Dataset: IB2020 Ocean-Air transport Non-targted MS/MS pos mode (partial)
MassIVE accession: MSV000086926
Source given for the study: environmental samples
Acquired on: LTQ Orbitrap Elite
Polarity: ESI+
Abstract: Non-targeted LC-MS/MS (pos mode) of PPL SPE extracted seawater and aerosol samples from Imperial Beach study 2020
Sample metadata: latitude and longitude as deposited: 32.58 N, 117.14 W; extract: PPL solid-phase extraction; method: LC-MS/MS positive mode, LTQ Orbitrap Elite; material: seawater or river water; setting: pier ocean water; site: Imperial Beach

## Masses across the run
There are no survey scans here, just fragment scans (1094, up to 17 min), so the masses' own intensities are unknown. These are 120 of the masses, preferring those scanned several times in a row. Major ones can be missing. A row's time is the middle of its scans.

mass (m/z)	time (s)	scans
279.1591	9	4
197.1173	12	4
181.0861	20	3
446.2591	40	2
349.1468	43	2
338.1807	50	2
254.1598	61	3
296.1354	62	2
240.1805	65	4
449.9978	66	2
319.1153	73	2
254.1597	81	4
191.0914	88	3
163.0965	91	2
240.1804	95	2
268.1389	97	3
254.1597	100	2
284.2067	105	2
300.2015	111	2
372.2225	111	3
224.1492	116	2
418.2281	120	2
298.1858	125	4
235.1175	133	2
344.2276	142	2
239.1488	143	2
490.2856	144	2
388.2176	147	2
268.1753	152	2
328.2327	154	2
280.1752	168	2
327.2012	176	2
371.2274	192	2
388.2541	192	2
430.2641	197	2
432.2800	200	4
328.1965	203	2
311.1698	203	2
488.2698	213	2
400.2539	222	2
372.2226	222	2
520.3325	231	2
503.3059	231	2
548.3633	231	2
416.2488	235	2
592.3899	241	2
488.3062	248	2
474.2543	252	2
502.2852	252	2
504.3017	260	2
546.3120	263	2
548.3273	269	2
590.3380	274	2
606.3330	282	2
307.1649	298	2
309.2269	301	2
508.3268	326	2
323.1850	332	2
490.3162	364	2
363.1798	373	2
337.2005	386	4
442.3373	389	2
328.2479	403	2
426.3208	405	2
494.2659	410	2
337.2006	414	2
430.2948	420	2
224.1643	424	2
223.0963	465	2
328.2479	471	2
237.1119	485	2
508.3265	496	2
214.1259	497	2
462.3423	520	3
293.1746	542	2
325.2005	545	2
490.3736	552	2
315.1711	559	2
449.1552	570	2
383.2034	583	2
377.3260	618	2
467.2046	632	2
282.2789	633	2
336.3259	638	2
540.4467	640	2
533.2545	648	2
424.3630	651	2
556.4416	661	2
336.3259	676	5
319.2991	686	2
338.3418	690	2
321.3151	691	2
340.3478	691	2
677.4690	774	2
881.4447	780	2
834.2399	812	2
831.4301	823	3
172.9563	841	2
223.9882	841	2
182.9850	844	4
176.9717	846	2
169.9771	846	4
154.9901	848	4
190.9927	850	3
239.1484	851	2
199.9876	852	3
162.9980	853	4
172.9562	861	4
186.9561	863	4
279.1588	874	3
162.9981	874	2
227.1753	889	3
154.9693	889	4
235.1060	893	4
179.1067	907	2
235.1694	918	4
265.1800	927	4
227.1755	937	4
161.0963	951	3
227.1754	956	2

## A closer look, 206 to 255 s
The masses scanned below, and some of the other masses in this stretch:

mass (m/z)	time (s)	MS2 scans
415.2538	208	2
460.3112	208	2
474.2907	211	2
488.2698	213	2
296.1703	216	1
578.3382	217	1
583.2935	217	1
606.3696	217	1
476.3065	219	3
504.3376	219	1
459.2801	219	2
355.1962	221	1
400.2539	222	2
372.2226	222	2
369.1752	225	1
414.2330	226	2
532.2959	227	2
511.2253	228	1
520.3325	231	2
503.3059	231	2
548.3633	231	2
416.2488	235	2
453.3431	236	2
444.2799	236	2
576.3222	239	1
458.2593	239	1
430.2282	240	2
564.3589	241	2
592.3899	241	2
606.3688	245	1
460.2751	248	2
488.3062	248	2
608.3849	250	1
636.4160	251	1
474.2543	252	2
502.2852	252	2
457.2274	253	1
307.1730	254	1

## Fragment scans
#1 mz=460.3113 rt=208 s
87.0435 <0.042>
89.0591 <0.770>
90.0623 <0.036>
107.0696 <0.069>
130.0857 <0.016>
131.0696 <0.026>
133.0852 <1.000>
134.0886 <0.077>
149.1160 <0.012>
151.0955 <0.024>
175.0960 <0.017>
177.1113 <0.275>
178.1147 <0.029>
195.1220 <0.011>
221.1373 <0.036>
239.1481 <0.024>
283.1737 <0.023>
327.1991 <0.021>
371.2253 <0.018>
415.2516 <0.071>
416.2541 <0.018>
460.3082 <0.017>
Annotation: Tentatively PEG-10EO, CCOCCOCCOCCOCCOCCOCCOCCOCCOCCO (C20H42O10, [M+NH4]+). Confidence 0.55. Class: Organooxygen compounds.
Candidates for C20H42O10 [M+NH4]+, with the chance of each: PEG-10EO, CCOCCOCCOCCOCCOCCOCCOCCOCCOCCO 55%; something else 45%
Annotated peaks: 460.3082 precursor; 415.2516 C18H39O10+ (C2H7N lost); 177.1113 C8H17O4+; 133.0852 C6H13O3+; 107.0696 C4H11O3+; 89.0591 C4H9O2+; 87.0435 C4H7O2+

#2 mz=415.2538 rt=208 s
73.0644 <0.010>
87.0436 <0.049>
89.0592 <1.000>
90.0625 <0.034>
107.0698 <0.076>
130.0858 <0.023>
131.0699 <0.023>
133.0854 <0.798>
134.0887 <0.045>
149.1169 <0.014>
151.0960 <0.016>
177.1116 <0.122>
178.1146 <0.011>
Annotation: Formula C18H38O10, ion [M+H]+. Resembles Nonaethylene glycol (OCCOCCOCCOCCOCCOCCOCCOCCOCCO) but not peak for peak; possibly an isomer. (Organooxygen compounds).
Annotated peaks: 177.1116 C8H17O4+; 133.0854 C6H13O3+; 131.0699 C6H11O3+; 107.0698 C4H11O3+; 89.0592 C4H9O2+; 87.0436 C4H7O2+

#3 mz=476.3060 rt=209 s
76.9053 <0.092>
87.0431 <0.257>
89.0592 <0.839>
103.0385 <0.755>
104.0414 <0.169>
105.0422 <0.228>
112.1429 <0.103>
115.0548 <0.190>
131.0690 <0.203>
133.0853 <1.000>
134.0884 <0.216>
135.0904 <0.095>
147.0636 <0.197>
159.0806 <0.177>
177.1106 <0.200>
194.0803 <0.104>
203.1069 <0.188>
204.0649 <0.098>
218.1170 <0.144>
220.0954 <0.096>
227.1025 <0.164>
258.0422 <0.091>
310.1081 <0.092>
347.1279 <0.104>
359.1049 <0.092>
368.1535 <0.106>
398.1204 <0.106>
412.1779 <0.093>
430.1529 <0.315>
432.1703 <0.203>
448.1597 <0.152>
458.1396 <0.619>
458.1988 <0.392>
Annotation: Likely decaethylene glycol, OCCOCCOCCOCCOCCOCCOCCOCCOCCOCCO (C20H42O11, [M+NH4]+). Confidence 0.83. Class: Organooxygen compounds.
Candidates for C20H42O11 [M+NH4]+, with the chance of each: decaethylene glycol, OCCOCCOCCOCCOCCOCCOCCOCCOCCOCCO 83%; something else 17%
Annotated peaks: 220.0954 C12H14NO3+; 218.1170 C13H16NO2+; 204.0649 C11H10NO3+; 194.0803 C10H12NO3+; 177.1106 C8H17O4+ (*CCOCCOCCOCCO); 159.0806 C11H11O+; 147.0636 C6H11O4+; 133.0853 C6H13O3+ (*CCOCCOCCO); 131.0690 C6H11O3+; 103.0385 C4H7O3+; 89.0592 C4H9O2+ (*CCOCCO); 87.0431 C4H7O2+

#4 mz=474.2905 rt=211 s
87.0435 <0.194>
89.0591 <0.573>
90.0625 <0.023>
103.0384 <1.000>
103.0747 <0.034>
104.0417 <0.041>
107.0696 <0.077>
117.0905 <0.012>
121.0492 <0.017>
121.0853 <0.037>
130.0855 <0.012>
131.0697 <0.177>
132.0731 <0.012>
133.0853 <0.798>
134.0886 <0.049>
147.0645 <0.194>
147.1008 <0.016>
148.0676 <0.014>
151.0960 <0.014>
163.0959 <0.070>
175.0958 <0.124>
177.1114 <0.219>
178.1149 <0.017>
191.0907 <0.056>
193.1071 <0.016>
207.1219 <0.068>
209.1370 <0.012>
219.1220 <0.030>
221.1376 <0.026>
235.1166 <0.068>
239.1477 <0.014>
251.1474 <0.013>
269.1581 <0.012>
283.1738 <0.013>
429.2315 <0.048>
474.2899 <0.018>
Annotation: C20H44NO11+; most likely C20H40O11 as [M+NH4]+. No structure assigned. Confidence 0.98.
Candidates for C20H40O11 [M+NH4]+, with the chance of each: CCOC(=O)COCCOCCOCCOCCOCCOCCOCCOCCO (in silico) 19%; something else 81%
Annotated peaks: 474.2899 precursor; 429.2315 C18H37O11+ (C2H7N lost); 235.1166 C10H19O6+; 207.1219 C9H19O5+; 191.0907 C8H15O5+; 177.1114 C8H17O4+; 175.0958 C8H15O4+; 163.0959 C7H15O4+; 147.0645 C6H11O4+; 133.0853 C6H13O3+; 131.0697 C6H11O3+; 107.0696 C4H11O3+; 103.0384 C4H7O3+; 89.0591 C4H9O2+; 87.0435 C4H7O2+

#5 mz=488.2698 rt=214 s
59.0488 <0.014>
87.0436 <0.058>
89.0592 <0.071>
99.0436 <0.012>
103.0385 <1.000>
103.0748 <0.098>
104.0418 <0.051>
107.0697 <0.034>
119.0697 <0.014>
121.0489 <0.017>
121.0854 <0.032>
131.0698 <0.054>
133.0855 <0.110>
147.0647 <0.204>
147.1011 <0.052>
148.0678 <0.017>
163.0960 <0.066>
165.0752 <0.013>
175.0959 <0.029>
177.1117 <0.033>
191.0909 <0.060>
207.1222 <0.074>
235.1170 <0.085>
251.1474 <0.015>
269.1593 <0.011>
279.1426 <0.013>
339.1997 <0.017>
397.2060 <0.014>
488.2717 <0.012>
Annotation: C20H42NO12+; most likely C20H38O12 as [M+NH4]+. No structure assigned. Confidence 0.90. Class: Carboxylic acids and derivatives.
Candidates for C20H38O12 [M+NH4]+, with the chance of each: CCOC(=O)COCCOCCOCCOCCOCCOCCOCCOCC(=O)O (in silico) 15%; COC(=O)CCOCCOCCOCCOCCOCCOCCOCCOCC(=O)O 13%; COC(=O)COCCOCCOCCOCCOCCOCCOCCOCC(=O)OC 4%; CC(=O)OCCOCCOCCOCCOCCOCCOCCOCCOCC(=O)O 3%; something else 65%
Annotated peaks: 488.2717 precursor; 235.1170 C10H19O6+; 207.1222 C9H19O5+; 191.0909 C8H15O5+; 163.0960 C7H15O4+; 147.1011 C7H15O3+; 147.0647 C6H11O4+; 133.0855 C6H13O3+; 131.0698 C6H11O3+; 103.0748 C5H11O2+; 103.0385 C4H7O3+; 89.0592 C4H9O2+; 87.0436 C4H7O2+

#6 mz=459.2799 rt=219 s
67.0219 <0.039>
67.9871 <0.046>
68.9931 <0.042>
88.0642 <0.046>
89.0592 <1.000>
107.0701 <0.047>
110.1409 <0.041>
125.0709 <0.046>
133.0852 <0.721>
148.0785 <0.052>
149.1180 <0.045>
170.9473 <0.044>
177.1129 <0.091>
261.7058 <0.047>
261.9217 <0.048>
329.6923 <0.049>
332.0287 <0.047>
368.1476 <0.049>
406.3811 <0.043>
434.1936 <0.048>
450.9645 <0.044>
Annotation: Elutes with scan 3, and the two masses fit one molecule, C20H42O11, as [M+NH4]+ there and [M+H]+ here. Likely decaethylene glycol, OCCOCCOCCOCCOCCOCCOCCOCCOCCOCCO (C20H42O11, [M+H]+). Confidence 0.77. Class: Organooxygen compounds. A better scan would help confirm this.
Candidates for C20H42O11 [M+H]+, with the chance of each: decaethylene glycol, OCCOCCOCCOCCOCCOCCOCCOCCOCCOCCO 77%; something else 23%
Annotated peaks: 133.0852 C6H13O3+ (*CCOCCOCCO); 107.0701 C4H11O3+ (*OCCOCCO); 89.0592 C4H9O2+ (*CCOCCO)

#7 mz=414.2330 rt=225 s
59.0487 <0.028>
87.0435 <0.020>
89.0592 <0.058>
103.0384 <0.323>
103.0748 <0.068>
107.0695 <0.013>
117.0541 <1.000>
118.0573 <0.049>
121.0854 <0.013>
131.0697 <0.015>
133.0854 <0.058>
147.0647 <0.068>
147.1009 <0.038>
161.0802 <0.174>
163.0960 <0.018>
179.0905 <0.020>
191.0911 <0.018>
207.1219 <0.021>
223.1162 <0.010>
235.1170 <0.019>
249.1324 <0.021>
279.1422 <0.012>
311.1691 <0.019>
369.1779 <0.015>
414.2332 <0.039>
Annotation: C17H36NO10+; most likely C17H32O10 as [M+NH4]+. No structure assigned. Confidence 0.96. Class: Carboxylic acids and derivatives.
Candidates for C17H32O10 [M+NH4]+, with the chance of each: COC(=O)CCOCCOCCOCCOCCOCCOCC(=O)OC 19%; COC(=O)CCOCCOCCOCCOCCOCCOCCC(=O)O 9%; CCOC(=O)COCCOCCOCCOCCOCCOCC(=O)OC (in silico) 8%; something else 64%
Annotated peaks: 414.2332 precursor; 161.0802 C7H13O4+; 147.0647 C6H11O4+; 133.0854 C6H13O3+; 117.0541 C5H9O3+; 103.0748 C5H11O2+; 103.0384 C4H7O3+; 89.0592 C4H9O2+

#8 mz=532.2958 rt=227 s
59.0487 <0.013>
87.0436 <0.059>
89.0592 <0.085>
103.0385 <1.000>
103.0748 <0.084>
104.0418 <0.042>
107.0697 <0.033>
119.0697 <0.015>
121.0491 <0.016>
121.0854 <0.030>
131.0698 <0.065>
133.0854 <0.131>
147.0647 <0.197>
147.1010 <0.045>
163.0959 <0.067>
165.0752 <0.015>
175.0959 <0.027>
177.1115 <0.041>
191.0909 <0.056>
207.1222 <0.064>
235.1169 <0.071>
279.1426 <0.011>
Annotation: C22H46NO13+; most likely C22H42O13 as [M+NH4]+. No structure assigned. Confidence 0.98. Class: Carboxylic acids and derivatives.
Candidates for C22H42O13 [M+NH4]+, with the chance of each: COC(=O)CCOCCOCCOCCOCCOCCOCCOCCOCCOCC(=O)O 21%; O=CCOCCOCCOCCOCCOCCOCCOCCOCCOCCOCC(=O)O 18%; COC(=O)COCCOCCOCCOCCOCCOCCOCCOCCOCC(=O)OC 6%; CC(=O)OCCOCCOCCOCCOCCOCCOCCOCCOCCOCC(=O)O 6%; something else 49%
Annotated peaks: 235.1169 C10H19O6+; 207.1222 C9H19O5+; 191.0909 C8H15O5+; 177.1115 C8H17O4+; 163.0959 C7H15O4+; 147.1010 C7H15O3+; 147.0647 C6H11O4+; 133.0854 C6H13O3+; 131.0698 C6H11O3+; 103.0748 C5H11O2+; 103.0385 C4H7O3+; 89.0592 C4H9O2+; 87.0436 C4H7O2+

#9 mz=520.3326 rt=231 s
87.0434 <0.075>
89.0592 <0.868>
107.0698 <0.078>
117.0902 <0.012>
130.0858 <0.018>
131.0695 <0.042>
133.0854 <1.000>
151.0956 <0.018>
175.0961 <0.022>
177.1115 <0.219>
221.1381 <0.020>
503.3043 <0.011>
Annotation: C22H46O12, seen as [M+NH4]+. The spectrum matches undecaethylene glycol, OCCOCCOCCOCCOCCOCCOCCOCCOCCOCCOCCO (MSI level 2). Regioisomers cannot be ruled out by MS2. Belongs to Organooxygen compounds.
Annotated peaks: 503.3043 C22H47O12+ (NH3 lost); 221.1381 C10H21O5+ (*CCOCCOCCOCCOCCO); 177.1115 C8H17O4+ (*CCOCCOCCOCCO); 175.0961 C8H15O4+; 133.0854 C6H13O3+ (*CCOCCOCCO); 131.0695 C6H11O3+; 89.0592 C4H9O2+ (*CCOCCO); 87.0434 C4H7O2+

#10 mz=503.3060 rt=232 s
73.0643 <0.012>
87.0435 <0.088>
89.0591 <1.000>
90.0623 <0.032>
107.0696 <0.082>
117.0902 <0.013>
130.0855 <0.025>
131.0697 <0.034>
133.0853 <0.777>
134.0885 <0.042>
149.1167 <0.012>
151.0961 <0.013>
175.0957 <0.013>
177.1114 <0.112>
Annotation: Elutes with scan 9, and together they fit one molecule, C22H46O12, as [M+NH4]+ there and [M+H]+ here. [M+H]+, C22H46O12, OCCOCCOCCOCCOCCOCCOCCOCCOCCOCCOCCO, undecaethylene glycol [level 2]. (Organic oxygen compounds > Organooxygen compounds).
Annotated peaks: 177.1114 C8H17O4+ (*CCOCCOCCOCCO); 175.0957 C8H15O4+; 133.0853 C6H13O3+ (*CCOCCOCCO); 131.0697 C6H11O3+; 117.0902 C6H13O2+; 107.0696 C4H11O3+ (*OCCOCCO); 89.0591 C4H9O2+ (*CCOCCO); 87.0435 C4H7O2+

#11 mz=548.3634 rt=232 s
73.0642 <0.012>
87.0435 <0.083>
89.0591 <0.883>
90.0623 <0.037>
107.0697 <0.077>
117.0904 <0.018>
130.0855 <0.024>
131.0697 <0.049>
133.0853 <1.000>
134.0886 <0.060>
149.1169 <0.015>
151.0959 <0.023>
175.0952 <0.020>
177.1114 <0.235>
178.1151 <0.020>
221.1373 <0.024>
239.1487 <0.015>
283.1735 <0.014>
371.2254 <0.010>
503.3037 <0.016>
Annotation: C24H54NO12+; most likely C24H50O12 as [M+NH4]+. No structure assigned. Confidence 0.95. Class: Organooxygen compounds.
Candidates for C24H50O12 [M+NH4]+, with the chance of each: CCOCCOCCOCCOCCOCCOCCOCCOCCOCCOCCOCCO (in silico) 13%; something else 87%
Annotated peaks: 177.1114 C8H17O4+; 133.0853 C6H13O3+; 131.0697 C6H11O3+; 107.0697 C4H11O3+; 89.0591 C4H9O2+; 87.0435 C4H7O2+

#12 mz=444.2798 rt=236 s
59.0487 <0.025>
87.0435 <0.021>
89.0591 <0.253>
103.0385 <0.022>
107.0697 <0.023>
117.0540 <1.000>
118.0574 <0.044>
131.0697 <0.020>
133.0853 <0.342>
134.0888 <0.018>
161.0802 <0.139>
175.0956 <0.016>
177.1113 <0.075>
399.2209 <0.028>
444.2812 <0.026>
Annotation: C19H42NO10+; most likely C19H38O10 as [M+NH4]+. No structure assigned. Confidence 0.95. Class: Carboxylic acids and derivatives.
Annotated peaks: 444.2812 precursor; 177.1113 C8H17O4+; 161.0802 C7H13O4+; 133.0853 C6H13O3+; 117.0540 C5H9O3+; 89.0591 C4H9O2+

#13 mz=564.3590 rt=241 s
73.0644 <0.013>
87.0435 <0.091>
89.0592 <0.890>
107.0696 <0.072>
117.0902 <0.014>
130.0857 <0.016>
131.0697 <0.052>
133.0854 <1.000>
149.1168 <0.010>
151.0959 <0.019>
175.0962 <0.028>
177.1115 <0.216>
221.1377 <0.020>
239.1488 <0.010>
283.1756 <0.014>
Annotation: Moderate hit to dodecaethylene glycol, O(CCOCCOCCO)CCOCCOCCOCCOCCOCCOCCOCCOCCO; C24H50O13 as [M+NH4]+. The formula is firmer than the structure. (Organic oxygen compounds > Organooxygen compounds).
Annotated peaks: 221.1377 C10H21O5+; 177.1115 C8H17O4+; 175.0962 C8H15O4+; 133.0854 C6H13O3+; 131.0697 C6H11O3+; 117.0902 C6H13O2+; 89.0592 C4H9O2+; 87.0435 C4H7O2+; 73.0644 C4H9O+

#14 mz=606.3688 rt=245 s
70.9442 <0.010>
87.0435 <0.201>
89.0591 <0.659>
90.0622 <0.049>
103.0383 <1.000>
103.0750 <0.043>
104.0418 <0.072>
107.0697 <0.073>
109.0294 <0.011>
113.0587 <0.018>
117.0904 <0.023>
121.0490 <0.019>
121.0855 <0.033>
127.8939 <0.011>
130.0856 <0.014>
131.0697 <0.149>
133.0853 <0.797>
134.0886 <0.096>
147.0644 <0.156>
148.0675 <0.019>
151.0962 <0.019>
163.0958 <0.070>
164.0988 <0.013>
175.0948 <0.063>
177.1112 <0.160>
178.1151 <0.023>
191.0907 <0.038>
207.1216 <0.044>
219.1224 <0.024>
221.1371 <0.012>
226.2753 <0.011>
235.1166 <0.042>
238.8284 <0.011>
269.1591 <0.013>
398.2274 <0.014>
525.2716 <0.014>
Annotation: C26H56NO14+; most likely C26H52O14 as [M+NH4]+. No structure assigned. Confidence 0.98.
Candidates for C26H52O14 [M+NH4]+, with the chance of each: CCOC(=O)COCCOCCOCCOCCOCCOCCOCCOCCOCCOCCOCCO (in silico) 11%; COC(=O)CCOCCOCCOCCOCCOCCOCCOCCOCCOCCOCCOCCO 6%; something else 83%
Annotated peaks: 235.1166 C10H19O6+; 207.1216 C9H19O5+; 177.1112 C8H17O4+; 175.0948 C8H15O4+; 163.0958 C7H15O4+; 147.0644 C6H11O4+; 133.0853 C6H13O3+; 131.0697 C6H11O3+; 107.0697 C4H11O3+; 103.0750 C5H11O2+; 103.0383 C4H7O3+; 89.0591 C4H9O2+; 87.0435 C4H7O2+

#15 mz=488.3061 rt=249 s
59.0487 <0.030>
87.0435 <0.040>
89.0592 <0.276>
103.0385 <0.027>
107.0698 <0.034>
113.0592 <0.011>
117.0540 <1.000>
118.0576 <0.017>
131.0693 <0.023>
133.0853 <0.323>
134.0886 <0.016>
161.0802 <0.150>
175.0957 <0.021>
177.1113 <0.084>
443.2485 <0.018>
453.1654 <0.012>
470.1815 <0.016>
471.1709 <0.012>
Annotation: C21H46NO11+; most likely C21H42O11 as [M+NH4]+. No structure assigned. Confidence 1.00. Class: Carboxylic acids and derivatives.
Candidates for C21H42O11 [M+NH4]+, with the chance of each: CCOCCOCCOCCOCCOCCOCCOCCOCCOCC(=O)OC 40%; CCOC(=O)CCOCCOCCOCCOCCOCCOCCOCCOCCO 25%; something else 35%
Annotated peaks: 177.1113 C8H17O4+; 161.0802 C7H13O4+; 133.0853 C6H13O3+; 117.0540 C5H9O3+; 89.0592 C4H9O2+; 87.0435 C4H7O2+

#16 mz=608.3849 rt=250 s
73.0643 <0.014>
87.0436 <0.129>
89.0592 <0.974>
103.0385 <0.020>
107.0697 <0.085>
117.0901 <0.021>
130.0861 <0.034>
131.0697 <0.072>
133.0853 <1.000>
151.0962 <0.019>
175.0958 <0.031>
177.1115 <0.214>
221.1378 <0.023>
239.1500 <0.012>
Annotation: C26H54O14, [M+NH4]+: HO-PEG13-OH or an isomer (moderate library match). OCCOCCOCCOCCOCCOCCOCCOCCOCCOCCOCCOCCOCCO.
Annotated peaks: 221.1378 C10H21O5+; 177.1115 C8H17O4+; 133.0853 C6H13O3+; 117.0901 C6H13O2+; 89.0592 C4H9O2+; 87.0436 C4H7O2+; 73.0643 C4H9O+

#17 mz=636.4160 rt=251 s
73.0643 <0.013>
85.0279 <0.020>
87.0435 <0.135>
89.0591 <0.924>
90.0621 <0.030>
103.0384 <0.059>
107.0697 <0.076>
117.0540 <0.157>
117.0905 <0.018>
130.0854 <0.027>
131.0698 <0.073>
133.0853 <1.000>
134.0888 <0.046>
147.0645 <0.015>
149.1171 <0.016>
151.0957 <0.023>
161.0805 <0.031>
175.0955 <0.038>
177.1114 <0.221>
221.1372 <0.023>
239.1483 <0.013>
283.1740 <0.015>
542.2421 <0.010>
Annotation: C28H62NO14+; most likely C28H58O14 as [M+NH4]+. No structure assigned. Confidence 0.93. Class: Organooxygen compounds.
Candidates for C28H58O14 [M+NH4]+, with the chance of each: CCOCCOCCOCCOCCOCCOCCOCCOCCOCCOCCOCCOCCOCCO 19%; OCCOCCOCCOCCOCCOCCOCCCCOCCOCCOCCOCCOCCOCCO (in silico) 13%; something else 68%
Annotated peaks: 177.1114 C8H17O4+; 133.0853 C6H13O3+; 131.0698 C6H11O3+; 117.0540 C5H9O3+; 107.0697 C4H11O3+; 103.0384 C4H7O3+; 89.0591 C4H9O2+; 87.0435 C4H7O2+

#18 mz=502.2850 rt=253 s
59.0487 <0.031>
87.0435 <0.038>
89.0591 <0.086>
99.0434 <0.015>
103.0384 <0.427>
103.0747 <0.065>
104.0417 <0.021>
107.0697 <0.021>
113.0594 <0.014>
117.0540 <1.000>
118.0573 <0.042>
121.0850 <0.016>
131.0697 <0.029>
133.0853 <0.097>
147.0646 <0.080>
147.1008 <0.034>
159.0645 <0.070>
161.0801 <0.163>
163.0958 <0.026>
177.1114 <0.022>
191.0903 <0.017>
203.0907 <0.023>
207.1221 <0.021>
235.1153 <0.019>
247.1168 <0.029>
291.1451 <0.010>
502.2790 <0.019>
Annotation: C21H44NO12+; most likely C21H40O12 as [M+NH4]+. No structure assigned. Confidence 0.98. Class: Carboxylic acids and derivatives.
Candidates for C21H40O12 [M+NH4]+, with the chance of each: COC(=O)CCOCCOCCOCCOCCOCCOCCOCCOCC(=O)OC 12%; CCOC(=O)COCCOCCOCCOCCOCCOCCOCCOCC(=O)OC (in silico) 11%; COC(=O)CCOCCOCCOCCOCCOCCOCCOCCOCCC(=O)O 6%; CCOC(=O)CCOCCOCCOCCOCCOCCOCCOCCOCC(=O)O 4%; something else 67%
Annotated peaks: 502.2790 precursor; 161.0801 C7H13O4+; 159.0645 C7H11O4+; 147.0646 C6H11O4+; 133.0853 C6H13O3+; 117.0540 C5H9O3+; 103.0747 C5H11O2+; 103.0384 C4H7O3+; 89.0591 C4H9O2+

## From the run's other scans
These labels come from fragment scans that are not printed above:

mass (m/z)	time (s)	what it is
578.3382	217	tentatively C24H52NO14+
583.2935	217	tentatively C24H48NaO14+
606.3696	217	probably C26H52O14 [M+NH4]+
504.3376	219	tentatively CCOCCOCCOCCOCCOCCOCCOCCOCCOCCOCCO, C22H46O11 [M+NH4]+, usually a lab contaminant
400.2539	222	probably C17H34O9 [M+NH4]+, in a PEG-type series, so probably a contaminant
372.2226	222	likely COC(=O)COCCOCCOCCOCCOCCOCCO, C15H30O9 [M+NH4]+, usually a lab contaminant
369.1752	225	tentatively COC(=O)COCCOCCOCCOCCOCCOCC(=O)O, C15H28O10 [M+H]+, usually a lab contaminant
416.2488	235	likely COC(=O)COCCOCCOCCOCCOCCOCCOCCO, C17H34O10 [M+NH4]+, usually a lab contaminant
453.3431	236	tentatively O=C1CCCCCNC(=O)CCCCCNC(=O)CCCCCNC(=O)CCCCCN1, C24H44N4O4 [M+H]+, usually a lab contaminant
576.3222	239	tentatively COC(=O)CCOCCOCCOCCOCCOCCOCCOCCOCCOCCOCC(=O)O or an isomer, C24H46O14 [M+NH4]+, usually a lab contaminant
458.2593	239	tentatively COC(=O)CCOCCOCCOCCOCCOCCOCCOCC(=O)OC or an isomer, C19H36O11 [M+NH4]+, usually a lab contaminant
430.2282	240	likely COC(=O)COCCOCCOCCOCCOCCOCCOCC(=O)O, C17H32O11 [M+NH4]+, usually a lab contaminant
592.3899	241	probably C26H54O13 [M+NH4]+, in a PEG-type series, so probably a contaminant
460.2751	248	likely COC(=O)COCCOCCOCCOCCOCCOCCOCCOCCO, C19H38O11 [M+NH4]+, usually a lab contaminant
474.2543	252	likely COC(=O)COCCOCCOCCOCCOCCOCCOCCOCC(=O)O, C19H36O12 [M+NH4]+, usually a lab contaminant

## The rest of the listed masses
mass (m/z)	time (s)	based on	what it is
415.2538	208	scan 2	tentatively Nonaethylene glycol or an isomer, C18H38O10 [M+H]+, usually a lab contaminant
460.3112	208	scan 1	tentatively PEG-10EO, C20H42O10 [M+NH4]+, usually a lab contaminant
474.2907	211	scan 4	probably C20H40O11 [M+NH4]+
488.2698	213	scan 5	probably C20H38O12 [M+NH4]+
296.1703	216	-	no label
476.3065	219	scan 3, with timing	probably [M+NH4]+ of the molecule that gives 459.2801 (likely decaethylene glycol), usually a lab contaminant
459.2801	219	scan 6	likely decaethylene glycol, C20H42O11 [M+H]+, usually a lab contaminant
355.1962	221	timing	probably [M+H]+ of the molecule that gives 372.2226 (likely COC(=O)COCCOCCOCCOCCOCCOCCO), usually a lab contaminant
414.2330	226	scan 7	probably C17H32O10 [M+NH4]+, in a PEG-type series, so probably a contaminant
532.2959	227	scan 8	probably C22H42O13 [M+NH4]+
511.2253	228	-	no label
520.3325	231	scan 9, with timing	probably [M+NH4]+ of the molecule that gives 503.3059 (putatively undecaethylene glycol), usually a lab contaminant
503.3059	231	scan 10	putatively undecaethylene glycol, C22H46O12 [M+H]+, usually a lab contaminant
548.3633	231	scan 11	probably C24H50O12 [M+NH4]+, in a PEG-type series, so probably a contaminant
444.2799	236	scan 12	probably C19H38O10 [M+NH4]+, in a PEG-type series, so probably a contaminant
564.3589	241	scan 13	tentatively dodecaethylene glycol or an isomer, C24H50O13 [M+NH4]+, usually a lab contaminant
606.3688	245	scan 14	probably C26H52O14 [M+NH4]+
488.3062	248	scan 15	probably C21H42O11 [M+NH4]+, in a PEG-type series, so probably a contaminant
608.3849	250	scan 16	tentatively HO-PEG13-OH or an isomer, C26H54O14 [M+NH4]+, usually a lab contaminant
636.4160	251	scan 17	probably C28H58O14 [M+NH4]+, in a PEG-type series, so probably a contaminant
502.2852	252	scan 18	probably C21H40O12 [M+NH4]+, in a PEG-type series, so probably a contaminant
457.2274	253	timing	probably [M+H]+ of the molecule that gives 474.2543 (likely COC(=O)COCCOCCOCCOCCOCCOCCOCCOCC(=O)O), usually a lab contaminant
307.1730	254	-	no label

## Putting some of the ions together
- At 219 s, 2 masses probably come from one molecule, likely decaethylene glycol (C20H42O11), usually a lab contaminant: 459.2801 [M+H]+ and 476.3065 [M+NH4]+.
- At 222 s, 2 masses probably come from one molecule, likely COC(=O)COCCOCCOCCOCCOCCOCCO (C15H30O9), usually a lab contaminant: 372.2226 [M+NH4]+ and 355.1962 [M+H]+.
- At 231 s, 2 masses probably come from one molecule, putatively undecaethylene glycol (C22H46O12), usually a lab contaminant: 503.3059 [M+H]+ and 520.3325 [M+NH4]+.
- At 252 s, 2 masses probably come from one molecule, likely COC(=O)COCCOCCOCCOCCOCCOCCOCCOCC(=O)O (C19H36O12), usually a lab contaminant: 474.2543 [M+NH4]+ and 457.2274 [M+H]+.